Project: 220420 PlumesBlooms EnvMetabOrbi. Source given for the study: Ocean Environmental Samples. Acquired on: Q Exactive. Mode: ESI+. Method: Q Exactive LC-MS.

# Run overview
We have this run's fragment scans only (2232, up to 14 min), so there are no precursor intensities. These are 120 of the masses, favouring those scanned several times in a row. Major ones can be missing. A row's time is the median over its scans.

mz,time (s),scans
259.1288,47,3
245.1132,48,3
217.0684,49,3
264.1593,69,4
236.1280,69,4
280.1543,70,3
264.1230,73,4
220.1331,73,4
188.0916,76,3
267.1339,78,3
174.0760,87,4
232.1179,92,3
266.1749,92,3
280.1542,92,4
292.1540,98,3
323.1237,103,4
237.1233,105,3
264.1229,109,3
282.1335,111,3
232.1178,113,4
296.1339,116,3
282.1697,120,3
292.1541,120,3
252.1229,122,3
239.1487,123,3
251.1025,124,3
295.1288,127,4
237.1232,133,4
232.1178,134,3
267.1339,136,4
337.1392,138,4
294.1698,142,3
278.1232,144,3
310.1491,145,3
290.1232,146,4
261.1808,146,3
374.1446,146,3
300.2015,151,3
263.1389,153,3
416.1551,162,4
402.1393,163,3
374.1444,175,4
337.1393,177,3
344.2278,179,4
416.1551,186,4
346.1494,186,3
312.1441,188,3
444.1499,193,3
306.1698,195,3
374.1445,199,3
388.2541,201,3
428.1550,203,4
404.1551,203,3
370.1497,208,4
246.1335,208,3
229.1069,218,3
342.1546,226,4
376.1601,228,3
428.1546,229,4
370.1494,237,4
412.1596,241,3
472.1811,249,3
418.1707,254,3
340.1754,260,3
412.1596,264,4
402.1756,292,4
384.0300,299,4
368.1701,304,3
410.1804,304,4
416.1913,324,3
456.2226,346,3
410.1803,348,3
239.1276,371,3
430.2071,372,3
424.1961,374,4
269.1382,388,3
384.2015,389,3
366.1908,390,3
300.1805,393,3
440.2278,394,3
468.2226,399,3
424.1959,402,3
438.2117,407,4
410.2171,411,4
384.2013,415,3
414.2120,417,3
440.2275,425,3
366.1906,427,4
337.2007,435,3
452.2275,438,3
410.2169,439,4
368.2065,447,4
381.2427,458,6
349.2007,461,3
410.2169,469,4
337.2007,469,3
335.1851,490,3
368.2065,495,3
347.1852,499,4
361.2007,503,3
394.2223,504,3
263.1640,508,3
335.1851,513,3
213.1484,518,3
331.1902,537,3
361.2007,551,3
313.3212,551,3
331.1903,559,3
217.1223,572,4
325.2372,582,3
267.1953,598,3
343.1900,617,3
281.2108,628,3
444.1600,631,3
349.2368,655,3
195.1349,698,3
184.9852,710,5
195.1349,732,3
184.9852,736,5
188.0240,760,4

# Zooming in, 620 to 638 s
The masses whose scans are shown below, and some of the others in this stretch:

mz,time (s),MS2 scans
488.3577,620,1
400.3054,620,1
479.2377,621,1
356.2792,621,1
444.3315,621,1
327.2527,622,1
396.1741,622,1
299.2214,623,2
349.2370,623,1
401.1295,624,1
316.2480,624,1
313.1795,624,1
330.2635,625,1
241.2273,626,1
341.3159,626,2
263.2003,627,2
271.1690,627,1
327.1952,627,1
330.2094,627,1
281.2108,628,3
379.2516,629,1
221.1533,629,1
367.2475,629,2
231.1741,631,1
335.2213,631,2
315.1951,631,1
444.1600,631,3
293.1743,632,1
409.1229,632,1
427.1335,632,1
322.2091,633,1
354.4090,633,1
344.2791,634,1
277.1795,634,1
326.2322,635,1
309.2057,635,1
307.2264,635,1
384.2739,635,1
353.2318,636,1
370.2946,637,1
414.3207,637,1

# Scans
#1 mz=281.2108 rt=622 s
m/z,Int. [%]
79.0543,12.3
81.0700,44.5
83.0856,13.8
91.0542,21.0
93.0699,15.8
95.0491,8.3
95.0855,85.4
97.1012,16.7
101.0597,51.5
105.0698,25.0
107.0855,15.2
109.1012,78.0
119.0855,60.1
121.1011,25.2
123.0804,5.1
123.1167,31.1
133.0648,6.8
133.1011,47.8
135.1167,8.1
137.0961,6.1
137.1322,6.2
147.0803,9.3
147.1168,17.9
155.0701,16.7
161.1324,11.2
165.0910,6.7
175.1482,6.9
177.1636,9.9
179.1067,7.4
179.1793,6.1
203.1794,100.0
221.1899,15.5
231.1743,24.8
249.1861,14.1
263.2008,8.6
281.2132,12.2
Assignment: Composition C17H29O3+; not identified further.
Fragment ions: 79.0543 C6H7+; 81.0700 C6H9+; 83.0856 C6H11+; 91.0542 C7H7+; 93.0699 C7H9+; 95.0491 C6H7O+; 95.0855 C7H11+; 97.1012 C7H13+; 101.0597 C5H9O2+; 105.0698 C8H9+; 107.0855 C8H11+; 109.1012 C8H13+; 119.0855 C9H11+; 121.1011 C9H13+; 123.0804 C8H11O+; 123.1167 C9H15+; 133.0648 C9H9O+; 133.1011 C10H13+; 135.1167 C10H15+; 137.0961 C9H13O+; 137.1322 C10H17+; 147.0803 C10H11O+; 147.1168 C11H15+; 155.0701 C8H11O3+; 161.1324 C12H17+; 165.0910 C10H13O2+; 175.1482 C13H19+; 177.1636 C13H21+; 179.1067 C11H15O2+; 179.1793 C13H23+; 203.1794 C15H23+; 221.1899 C15H25O+; 231.1743 C16H23O+; 263.2008 C17H27O2+; 281.2132 precursor

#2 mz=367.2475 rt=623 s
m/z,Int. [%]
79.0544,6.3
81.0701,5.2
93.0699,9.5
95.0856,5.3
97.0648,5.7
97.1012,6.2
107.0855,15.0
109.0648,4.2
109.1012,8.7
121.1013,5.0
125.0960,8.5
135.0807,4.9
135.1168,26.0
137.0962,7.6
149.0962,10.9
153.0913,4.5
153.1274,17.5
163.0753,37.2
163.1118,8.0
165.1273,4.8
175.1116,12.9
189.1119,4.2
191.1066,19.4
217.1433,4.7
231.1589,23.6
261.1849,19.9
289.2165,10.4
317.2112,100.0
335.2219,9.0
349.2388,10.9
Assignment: Composition C21H35O5+; not identified further.
Fragment ions: 79.0544 C6H7+; 81.0701 C6H9+; 93.0699 C7H9+; 95.0856 C7H11+; 97.0648 C6H9O+; 97.1012 C7H13+; 107.0855 C8H11+; 109.0648 C7H9O+; 109.1012 C8H13+; 121.1013 C9H13+; 125.0960 C8H13O+; 135.0807 C9H11O+; 135.1168 C10H15+; 137.0962 C9H13O+; 149.0962 C10H13O+; 153.0913 C9H13O2+; 153.1274 C10H17O+; 163.0753 C10H11O2+; 163.1118 C11H15O+; 165.1273 C11H17O+; 175.1116 C12H15O+; 189.1119 C9H17O4+; 191.1066 C12H15O2+; 217.1433 C11H21O4+; 231.1589 C12H23O4+; 261.1849 C17H25O2+; 289.2165 C19H29O2+; 317.2112 C20H29O3+; 335.2219 C20H31O4+

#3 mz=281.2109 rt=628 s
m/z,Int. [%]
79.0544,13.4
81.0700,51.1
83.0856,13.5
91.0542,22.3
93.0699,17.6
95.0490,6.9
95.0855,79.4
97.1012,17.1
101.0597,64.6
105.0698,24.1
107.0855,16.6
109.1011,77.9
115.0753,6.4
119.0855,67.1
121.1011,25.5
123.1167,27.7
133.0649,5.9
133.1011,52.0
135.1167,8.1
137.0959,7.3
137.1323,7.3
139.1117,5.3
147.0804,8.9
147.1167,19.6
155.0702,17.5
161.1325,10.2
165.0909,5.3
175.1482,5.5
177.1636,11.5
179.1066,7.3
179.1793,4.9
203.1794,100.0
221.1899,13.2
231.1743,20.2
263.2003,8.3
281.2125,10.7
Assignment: Composition C17H29O3+; not identified further.
Fragment ions: 79.0544 C6H7+; 81.0700 C6H9+; 83.0856 C6H11+; 91.0542 C7H7+; 93.0699 C7H9+; 95.0490 C6H7O+; 95.0855 C7H11+; 97.1012 C7H13+; 101.0597 C5H9O2+; 105.0698 C8H9+; 107.0855 C8H11+; 109.1011 C8H13+; 115.0753 C6H11O2+; 119.0855 C9H11+; 121.1011 C9H13+; 123.1167 C9H15+; 133.0649 C9H9O+; 133.1011 C10H13+; 135.1167 C10H15+; 137.0959 C9H13O+; 137.1323 C10H17+; 139.1117 C9H15O+; 147.0804 C10H11O+; 147.1167 C11H15+; 155.0702 C8H11O3+; 161.1325 C12H17+; 165.0909 C10H13O2+; 175.1482 C13H19+; 177.1636 C13H21+; 179.1066 C11H15O2+; 179.1793 C13H23+; 203.1794 C15H23+; 221.1899 C15H25O+; 231.1743 C16H23O+; 263.2003 C17H27O2+; 281.2125 precursor

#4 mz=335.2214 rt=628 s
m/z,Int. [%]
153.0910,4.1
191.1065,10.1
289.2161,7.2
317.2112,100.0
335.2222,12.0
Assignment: Composition C20H31O4+; not identified further.
Fragment ions: 153.0910 C9H13O2+; 191.1065 C12H15O2+; 289.2161 C19H29O2+; 317.2112 C20H29O3+; 335.2222 precursor

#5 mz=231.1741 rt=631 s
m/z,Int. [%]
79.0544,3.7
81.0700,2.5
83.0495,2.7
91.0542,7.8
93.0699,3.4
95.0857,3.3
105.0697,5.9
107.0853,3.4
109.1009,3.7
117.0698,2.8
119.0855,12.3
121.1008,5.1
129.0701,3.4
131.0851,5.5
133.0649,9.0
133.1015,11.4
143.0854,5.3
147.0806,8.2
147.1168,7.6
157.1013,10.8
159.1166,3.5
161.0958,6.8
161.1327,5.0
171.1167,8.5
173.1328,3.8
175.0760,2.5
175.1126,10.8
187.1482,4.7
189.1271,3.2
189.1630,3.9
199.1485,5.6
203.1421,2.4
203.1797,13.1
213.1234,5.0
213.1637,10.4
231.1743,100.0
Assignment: Composition C16H23O+; not identified further.
Fragment ions: 79.0544 C6H7+; 81.0700 C6H9+; 83.0495 C5H7O+; 91.0542 C7H7+; 93.0699 C7H9+; 95.0857 C7H11+; 105.0697 C8H9+; 107.0853 C8H11+; 109.1009 C8H13+; 117.0698 C9H9+; 119.0855 C9H11+; 121.1008 C9H13+; 129.0701 C10H9+; 131.0851 C10H11+; 133.0649 C9H9O+; 133.1015 C10H13+; 143.0854 C11H11+; 147.0806 C10H11O+; 147.1168 C11H15+; 157.1013 C12H13+; 159.1166 C12H15+; 161.0958 C11H13O+; 161.1327 C12H17+; 171.1167 C13H15+; 173.1328 C13H17+; 175.1126 C12H15O+; 187.1482 C14H19+; 189.1271 C13H17O+; 189.1630 C14H21+; 199.1485 C15H19+; 203.1421 C14H19O+; 203.1797 C15H23+; 213.1637 C16H21+; 231.1743 precursor

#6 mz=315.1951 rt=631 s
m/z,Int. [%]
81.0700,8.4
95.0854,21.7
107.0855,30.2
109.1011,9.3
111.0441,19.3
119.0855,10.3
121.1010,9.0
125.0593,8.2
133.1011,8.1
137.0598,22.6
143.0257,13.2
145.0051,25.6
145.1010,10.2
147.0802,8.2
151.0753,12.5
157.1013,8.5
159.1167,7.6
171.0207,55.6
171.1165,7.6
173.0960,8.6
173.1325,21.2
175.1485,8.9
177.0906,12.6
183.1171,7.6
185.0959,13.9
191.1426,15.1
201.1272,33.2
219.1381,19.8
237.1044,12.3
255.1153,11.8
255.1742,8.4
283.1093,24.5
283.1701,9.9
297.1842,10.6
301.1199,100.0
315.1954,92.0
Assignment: Composition C20H27O3+; not identified further.
Fragment ions: 81.0700 C6H9+; 95.0854 C7H11+; 107.0855 C8H11+; 109.1011 C8H13+; 111.0441 C6H7O2+; 119.0855 C9H11+; 121.1010 C9H13+; 125.0593 C7H9O2+; 133.1011 C10H13+; 137.0598 C8H9O2+; 145.1010 C11H13+; 147.0802 C10H11O+; 151.0753 C9H11O2+; 157.1013 C12H13+; 159.1167 C12H15+; 171.1165 C13H15+; 173.0960 C12H13O+; 173.1325 C13H17+; 175.1485 C13H19+; 177.0906 C11H13O2+; 183.1171 C14H15+; 185.0959 C13H13O+; 191.1426 C13H19O+; 201.1272 C14H17O+; 219.1381 C14H19O2+; 255.1742 C18H23O+; 283.1701 C19H23O2+; 297.1842 C20H25O2+; 315.1954 precursor

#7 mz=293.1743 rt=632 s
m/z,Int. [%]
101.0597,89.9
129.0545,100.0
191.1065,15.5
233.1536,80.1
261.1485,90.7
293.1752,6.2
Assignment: Likely formula C17H24O4 ([M+H]+, ion C17H25O4+).
Fragment ions: 101.0597 C5H9O2+; 129.0545 C6H9O3+; 191.1065 C12H15O2+; 233.1536 C15H21O2+; 261.1485 C16H21O3+; 293.1752 precursor
Candidates for C17H24O4 [M+H]+, with the chance of each: COC(=O)CCCC(=O)c1cc(C(C)C)c(OC)cc1C, p=0.11; methyl 5-(4-ethoxy-2,3,6-trimethylphenyl)-5-oxopentanoate, CCOc1cc(C)c(C(=O)CCCC(=O)OC)c(C)c1C, p=0.06; not listed, p=0.83

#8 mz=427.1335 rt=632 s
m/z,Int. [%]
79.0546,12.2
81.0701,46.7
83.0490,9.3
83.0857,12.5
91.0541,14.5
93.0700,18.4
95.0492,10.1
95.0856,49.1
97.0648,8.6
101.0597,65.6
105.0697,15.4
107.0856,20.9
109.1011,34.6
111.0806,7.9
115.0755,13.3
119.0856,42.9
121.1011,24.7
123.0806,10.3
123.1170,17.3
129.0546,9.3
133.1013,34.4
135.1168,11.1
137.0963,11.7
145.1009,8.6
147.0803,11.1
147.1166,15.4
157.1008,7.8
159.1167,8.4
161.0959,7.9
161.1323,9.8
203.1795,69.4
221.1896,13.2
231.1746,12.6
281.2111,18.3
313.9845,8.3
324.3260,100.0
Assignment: Fragments with one fitting formula: 161.1323 C12H17+, 159.1167 C12H15+, 157.1008 C12H13+, 147.1166 C11H15+, 145.1009 C11H13+, 137.0963 C9H13O+, 135.1168 C10H15+, 133.1013 C10H13+, 129.0546 C6H9O3+, 123.1170 C9H15+, 123.0806 C8H11O+, 121.1011 C9H13+, 119.0856 C9H11+, 115.0755 C6H11O2+, 111.0806 C7H11O+, 109.1011 C8H13+, 107.0856 C8H11+, 105.0697 C8H9+, 101.0597 C5H9O2+, 97.0648 C6H9O+, 95.0856 C7H11+, 95.0492 C6H7O+, 93.0700 C7H9+, 91.0541 C7H7+, 83.0857 C6H11+, 83.0490 C5H7O+, 81.0701 C6H9+, 79.0546 C6H7+. Formula: undetermined. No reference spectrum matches.

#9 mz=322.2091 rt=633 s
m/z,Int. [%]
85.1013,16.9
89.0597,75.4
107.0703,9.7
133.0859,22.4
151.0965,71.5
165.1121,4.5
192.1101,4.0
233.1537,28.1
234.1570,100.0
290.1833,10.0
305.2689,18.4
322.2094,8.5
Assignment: Mass differences fit CH4O to 290.1833. Fragments with one fitting formula: 133.0859 C6H13O3+, 107.0703 C4H11O3+, 89.0597 C4H9O2+, 85.1013 C6H13+. Commonly read as 133.0859 (polyethylene glycol unit), 89.0597 (polyethylene glycol unit), though other structures fit. Formula: undetermined. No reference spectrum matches.

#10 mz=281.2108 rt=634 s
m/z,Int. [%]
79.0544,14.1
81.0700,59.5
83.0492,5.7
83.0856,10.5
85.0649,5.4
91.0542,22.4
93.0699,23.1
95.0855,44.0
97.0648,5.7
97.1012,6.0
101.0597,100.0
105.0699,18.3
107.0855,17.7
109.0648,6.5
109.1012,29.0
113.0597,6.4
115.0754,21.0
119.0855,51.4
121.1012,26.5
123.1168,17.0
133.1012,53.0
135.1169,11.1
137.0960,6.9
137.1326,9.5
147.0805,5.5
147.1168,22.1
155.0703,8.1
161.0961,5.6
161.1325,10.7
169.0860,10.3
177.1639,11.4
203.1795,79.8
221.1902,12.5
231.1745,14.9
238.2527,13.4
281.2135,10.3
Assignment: Composition C17H29O3+; not identified further.
Fragment ions: 79.0544 C6H7+; 81.0700 C6H9+; 83.0492 C5H7O+; 83.0856 C6H11+; 85.0649 C5H9O+; 91.0542 C7H7+; 93.0699 C7H9+; 95.0855 C7H11+; 97.0648 C6H9O+; 97.1012 C7H13+; 101.0597 C5H9O2+; 105.0699 C8H9+; 107.0855 C8H11+; 109.0648 C7H9O+; 109.1012 C8H13+; 113.0597 C6H9O2+; 115.0754 C6H11O2+; 119.0855 C9H11+; 121.1012 C9H13+; 123.1168 C9H15+; 133.1012 C10H13+; 135.1169 C10H15+; 137.0960 C9H13O+; 137.1326 C10H17+; 147.0805 C10H11O+; 147.1168 C11H15+; 155.0703 C8H11O3+; 161.1325 C12H17+; 169.0860 C9H13O3+; 177.1639 C13H21+; 203.1795 C15H23+; 221.1902 C15H25O+; 231.1745 C16H23O+; 281.2135 precursor

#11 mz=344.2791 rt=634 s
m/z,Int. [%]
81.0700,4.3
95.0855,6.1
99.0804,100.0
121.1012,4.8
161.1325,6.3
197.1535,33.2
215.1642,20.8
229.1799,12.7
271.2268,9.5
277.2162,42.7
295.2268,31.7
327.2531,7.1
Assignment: Composition C19H38NO4+; not identified further.
Fragment ions: 81.0700 C6H9+; 95.0855 C7H11+; 99.0804 C6H11O+; 121.1012 C9H13+; 161.1325 C12H17+; 197.1535 C12H21O2+; 215.1642 C12H23O3+; 229.1799 C13H25O3+; 271.2268 C16H31O3+; 277.2162 C18H29O2+; 295.2268 C18H31O3+; 327.2531 C19H35O4+

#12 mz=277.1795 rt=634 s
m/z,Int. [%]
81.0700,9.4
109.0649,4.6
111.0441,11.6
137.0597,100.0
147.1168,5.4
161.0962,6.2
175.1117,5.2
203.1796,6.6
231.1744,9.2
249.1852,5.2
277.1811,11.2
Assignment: Composition C17H25O3+; not identified further.
Fragment ions: 81.0700 C6H9+; 109.0649 C7H9O+; 111.0441 C6H7O2+; 137.0597 C8H9O2+; 147.1168 C11H15+; 161.0962 C11H13O+; 175.1117 C12H15O+; 203.1796 C15H23+; 231.1744 C16H23O+; 249.1852 C16H25O2+; 277.1811 precursor

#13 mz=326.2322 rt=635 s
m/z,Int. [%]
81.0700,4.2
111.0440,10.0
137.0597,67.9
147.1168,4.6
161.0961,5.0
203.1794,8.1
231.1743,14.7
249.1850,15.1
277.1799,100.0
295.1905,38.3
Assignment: Composition C18H32NO4+; not identified further.
Fragment ions: 81.0700 C6H9+; 111.0440 C6H7O2+; 137.0597 C8H9O2+; 147.1168 C11H15+; 161.0961 C11H13O+; 203.1794 C15H23+; 231.1743 C16H23O+; 249.1850 C16H25O2+; 277.1799 C17H25O3+; 295.1905 C17H27O4+

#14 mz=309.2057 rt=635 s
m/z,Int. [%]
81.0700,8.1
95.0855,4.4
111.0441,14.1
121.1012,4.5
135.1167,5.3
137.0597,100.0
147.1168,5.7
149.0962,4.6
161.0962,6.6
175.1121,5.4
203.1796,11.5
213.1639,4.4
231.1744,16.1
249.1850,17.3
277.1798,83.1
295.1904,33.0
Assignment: Likely formula C18H28O4 ([M+H]+, ion C18H29O4+).
Fragment ions: 81.0700 C6H9+; 95.0855 C7H11+; 111.0441 C6H7O2+; 121.1012 C9H13+; 135.1167 C10H15+; 137.0597 C8H9O2+; 147.1168 C11H15+; 149.0962 C10H13O+; 161.0962 C11H13O+; 175.1121 C12H15O+; 203.1796 C15H23+; 213.1639 C16H21+; 231.1744 C16H23O+; 249.1850 C16H25O2+; 277.1798 C17H25O3+; 295.1904 C17H27O4+

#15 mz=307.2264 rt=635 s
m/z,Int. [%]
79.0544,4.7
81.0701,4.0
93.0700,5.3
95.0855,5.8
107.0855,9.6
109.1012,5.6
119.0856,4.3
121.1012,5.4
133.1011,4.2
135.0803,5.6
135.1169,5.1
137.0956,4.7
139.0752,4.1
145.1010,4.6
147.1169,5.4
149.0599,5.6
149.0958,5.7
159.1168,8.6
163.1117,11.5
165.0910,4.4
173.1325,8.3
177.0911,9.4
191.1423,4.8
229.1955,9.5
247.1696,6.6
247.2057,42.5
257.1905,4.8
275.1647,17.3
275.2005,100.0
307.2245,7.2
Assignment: Likely formula C19H30O3 ([M+H]+, ion C19H31O3+).
Fragment ions: 79.0544 C6H7+; 81.0701 C6H9+; 93.0700 C7H9+; 95.0855 C7H11+; 107.0855 C8H11+; 109.1012 C8H13+; 119.0856 C9H11+; 121.1012 C9H13+; 133.1011 C10H13+; 135.0803 C9H11O+; 135.1169 C10H15+; 137.0956 C9H13O+; 139.0752 C8H11O2+; 145.1010 C11H13+; 147.1169 C11H15+; 149.0599 C9H9O2+; 149.0958 C10H13O+; 159.1168 C12H15+; 163.1117 C11H15O+; 165.0910 C10H13O2+; 173.1325 C13H17+; 177.0911 C11H13O2+; 191.1423 C13H19O+; 229.1955 C17H25+; 247.1696 C16H23O2+; 247.2057 C17H27O+; 257.1905 C18H25O+; 275.2005 C18H27O2+; 307.2245 precursor

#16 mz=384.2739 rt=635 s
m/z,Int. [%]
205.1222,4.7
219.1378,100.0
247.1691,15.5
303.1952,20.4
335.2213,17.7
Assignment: Likely formula C21H34O5 ([M+NH4]+, ion C21H38NO5+). Some main peaks are unassigned, so the spectrum may be mixed.

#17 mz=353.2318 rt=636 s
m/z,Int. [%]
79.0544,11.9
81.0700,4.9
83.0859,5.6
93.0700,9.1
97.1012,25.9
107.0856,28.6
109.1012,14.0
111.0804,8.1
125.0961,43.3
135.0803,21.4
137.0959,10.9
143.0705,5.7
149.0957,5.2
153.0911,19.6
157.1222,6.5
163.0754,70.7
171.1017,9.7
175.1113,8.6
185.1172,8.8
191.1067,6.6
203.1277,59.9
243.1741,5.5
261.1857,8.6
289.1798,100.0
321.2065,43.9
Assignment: Composition C20H33O5+; not identified further. Class: Fatty Acyls.
Fragment ions: 79.0544 C6H7+; 81.0700 C6H9+; 83.0859 C6H11+; 93.0700 C7H9+; 97.1012 C7H13+; 107.0856 C8H11+; 109.1012 C8H13+; 111.0804 C7H11O+; 125.0961 C8H13O+; 135.0803 C9H11O+; 137.0959 C9H13O+; 143.0705 C7H11O3+; 149.0957 C10H13O+; 153.0911 C9H13O2+; 157.1222 C9H17O2+; 163.0754 C10H11O2+; 171.1017 C9H15O3+; 175.1113 C12H15O+; 185.1172 C10H17O3+; 191.1067 C12H15O2+; 203.1277 C10H19O4+; 243.1741 C17H23O+; 261.1857 C17H25O2+; 289.1798 C18H25O3+; 321.2065 C19H29O4+

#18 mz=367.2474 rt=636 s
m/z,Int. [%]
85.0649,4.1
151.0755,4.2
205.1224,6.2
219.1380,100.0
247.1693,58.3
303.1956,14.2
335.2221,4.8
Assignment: Ion formula probably C21H35O5+.
Fragment ions: 85.0649 C5H9O+; 151.0755 C9H11O2+; 205.1224 C13H17O2+; 219.1380 C14H19O2+; 247.1693 C16H23O2+; 303.1956 C19H27O3+; 335.2221 C20H31O4+

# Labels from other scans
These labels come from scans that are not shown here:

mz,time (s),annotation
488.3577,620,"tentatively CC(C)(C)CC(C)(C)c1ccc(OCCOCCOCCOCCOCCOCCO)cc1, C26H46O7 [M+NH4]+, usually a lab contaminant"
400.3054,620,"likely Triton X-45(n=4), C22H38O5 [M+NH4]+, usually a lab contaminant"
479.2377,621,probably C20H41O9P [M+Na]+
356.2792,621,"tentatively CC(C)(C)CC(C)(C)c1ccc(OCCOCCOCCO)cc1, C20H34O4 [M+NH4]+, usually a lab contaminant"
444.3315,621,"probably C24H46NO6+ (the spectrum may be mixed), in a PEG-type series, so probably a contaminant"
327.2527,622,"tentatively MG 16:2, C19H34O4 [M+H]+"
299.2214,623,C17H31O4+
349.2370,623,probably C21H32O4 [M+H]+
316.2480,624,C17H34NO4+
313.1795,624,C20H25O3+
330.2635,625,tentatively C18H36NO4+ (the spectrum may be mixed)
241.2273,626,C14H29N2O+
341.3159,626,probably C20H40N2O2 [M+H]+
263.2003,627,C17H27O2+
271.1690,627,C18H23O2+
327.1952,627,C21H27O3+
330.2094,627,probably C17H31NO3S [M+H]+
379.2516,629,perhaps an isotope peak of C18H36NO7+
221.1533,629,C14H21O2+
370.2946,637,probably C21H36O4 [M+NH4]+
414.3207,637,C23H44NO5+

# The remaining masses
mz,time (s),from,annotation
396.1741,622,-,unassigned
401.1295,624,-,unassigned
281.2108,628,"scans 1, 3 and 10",C17H29O3+
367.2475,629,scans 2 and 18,C21H35O5+
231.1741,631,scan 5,C16H23O+
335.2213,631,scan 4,C20H31O4+
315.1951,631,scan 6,C20H27O3+
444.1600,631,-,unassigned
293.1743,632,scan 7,probably C17H24O4 [M+H]+
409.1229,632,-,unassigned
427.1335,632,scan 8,unassigned
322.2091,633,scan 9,unassigned
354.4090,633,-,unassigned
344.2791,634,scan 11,C19H38NO4+
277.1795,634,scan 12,C17H25O3+
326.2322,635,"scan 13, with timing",probably [M+NH4]+ of the molecule that gives 309.2057 (C18H28O4)
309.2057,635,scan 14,probably C18H28O4 [M+H]+
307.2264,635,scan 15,probably C19H30O3 [M+H]+
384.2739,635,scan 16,probably C21H34O5 [M+NH4]+ (the spectrum may be mixed)
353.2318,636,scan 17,C20H33O5+

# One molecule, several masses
- At 635 s, 2 masses probably come from one molecule, C18H28O4: 309.2057 [M+H]+ and 326.2322 [M+NH4]+.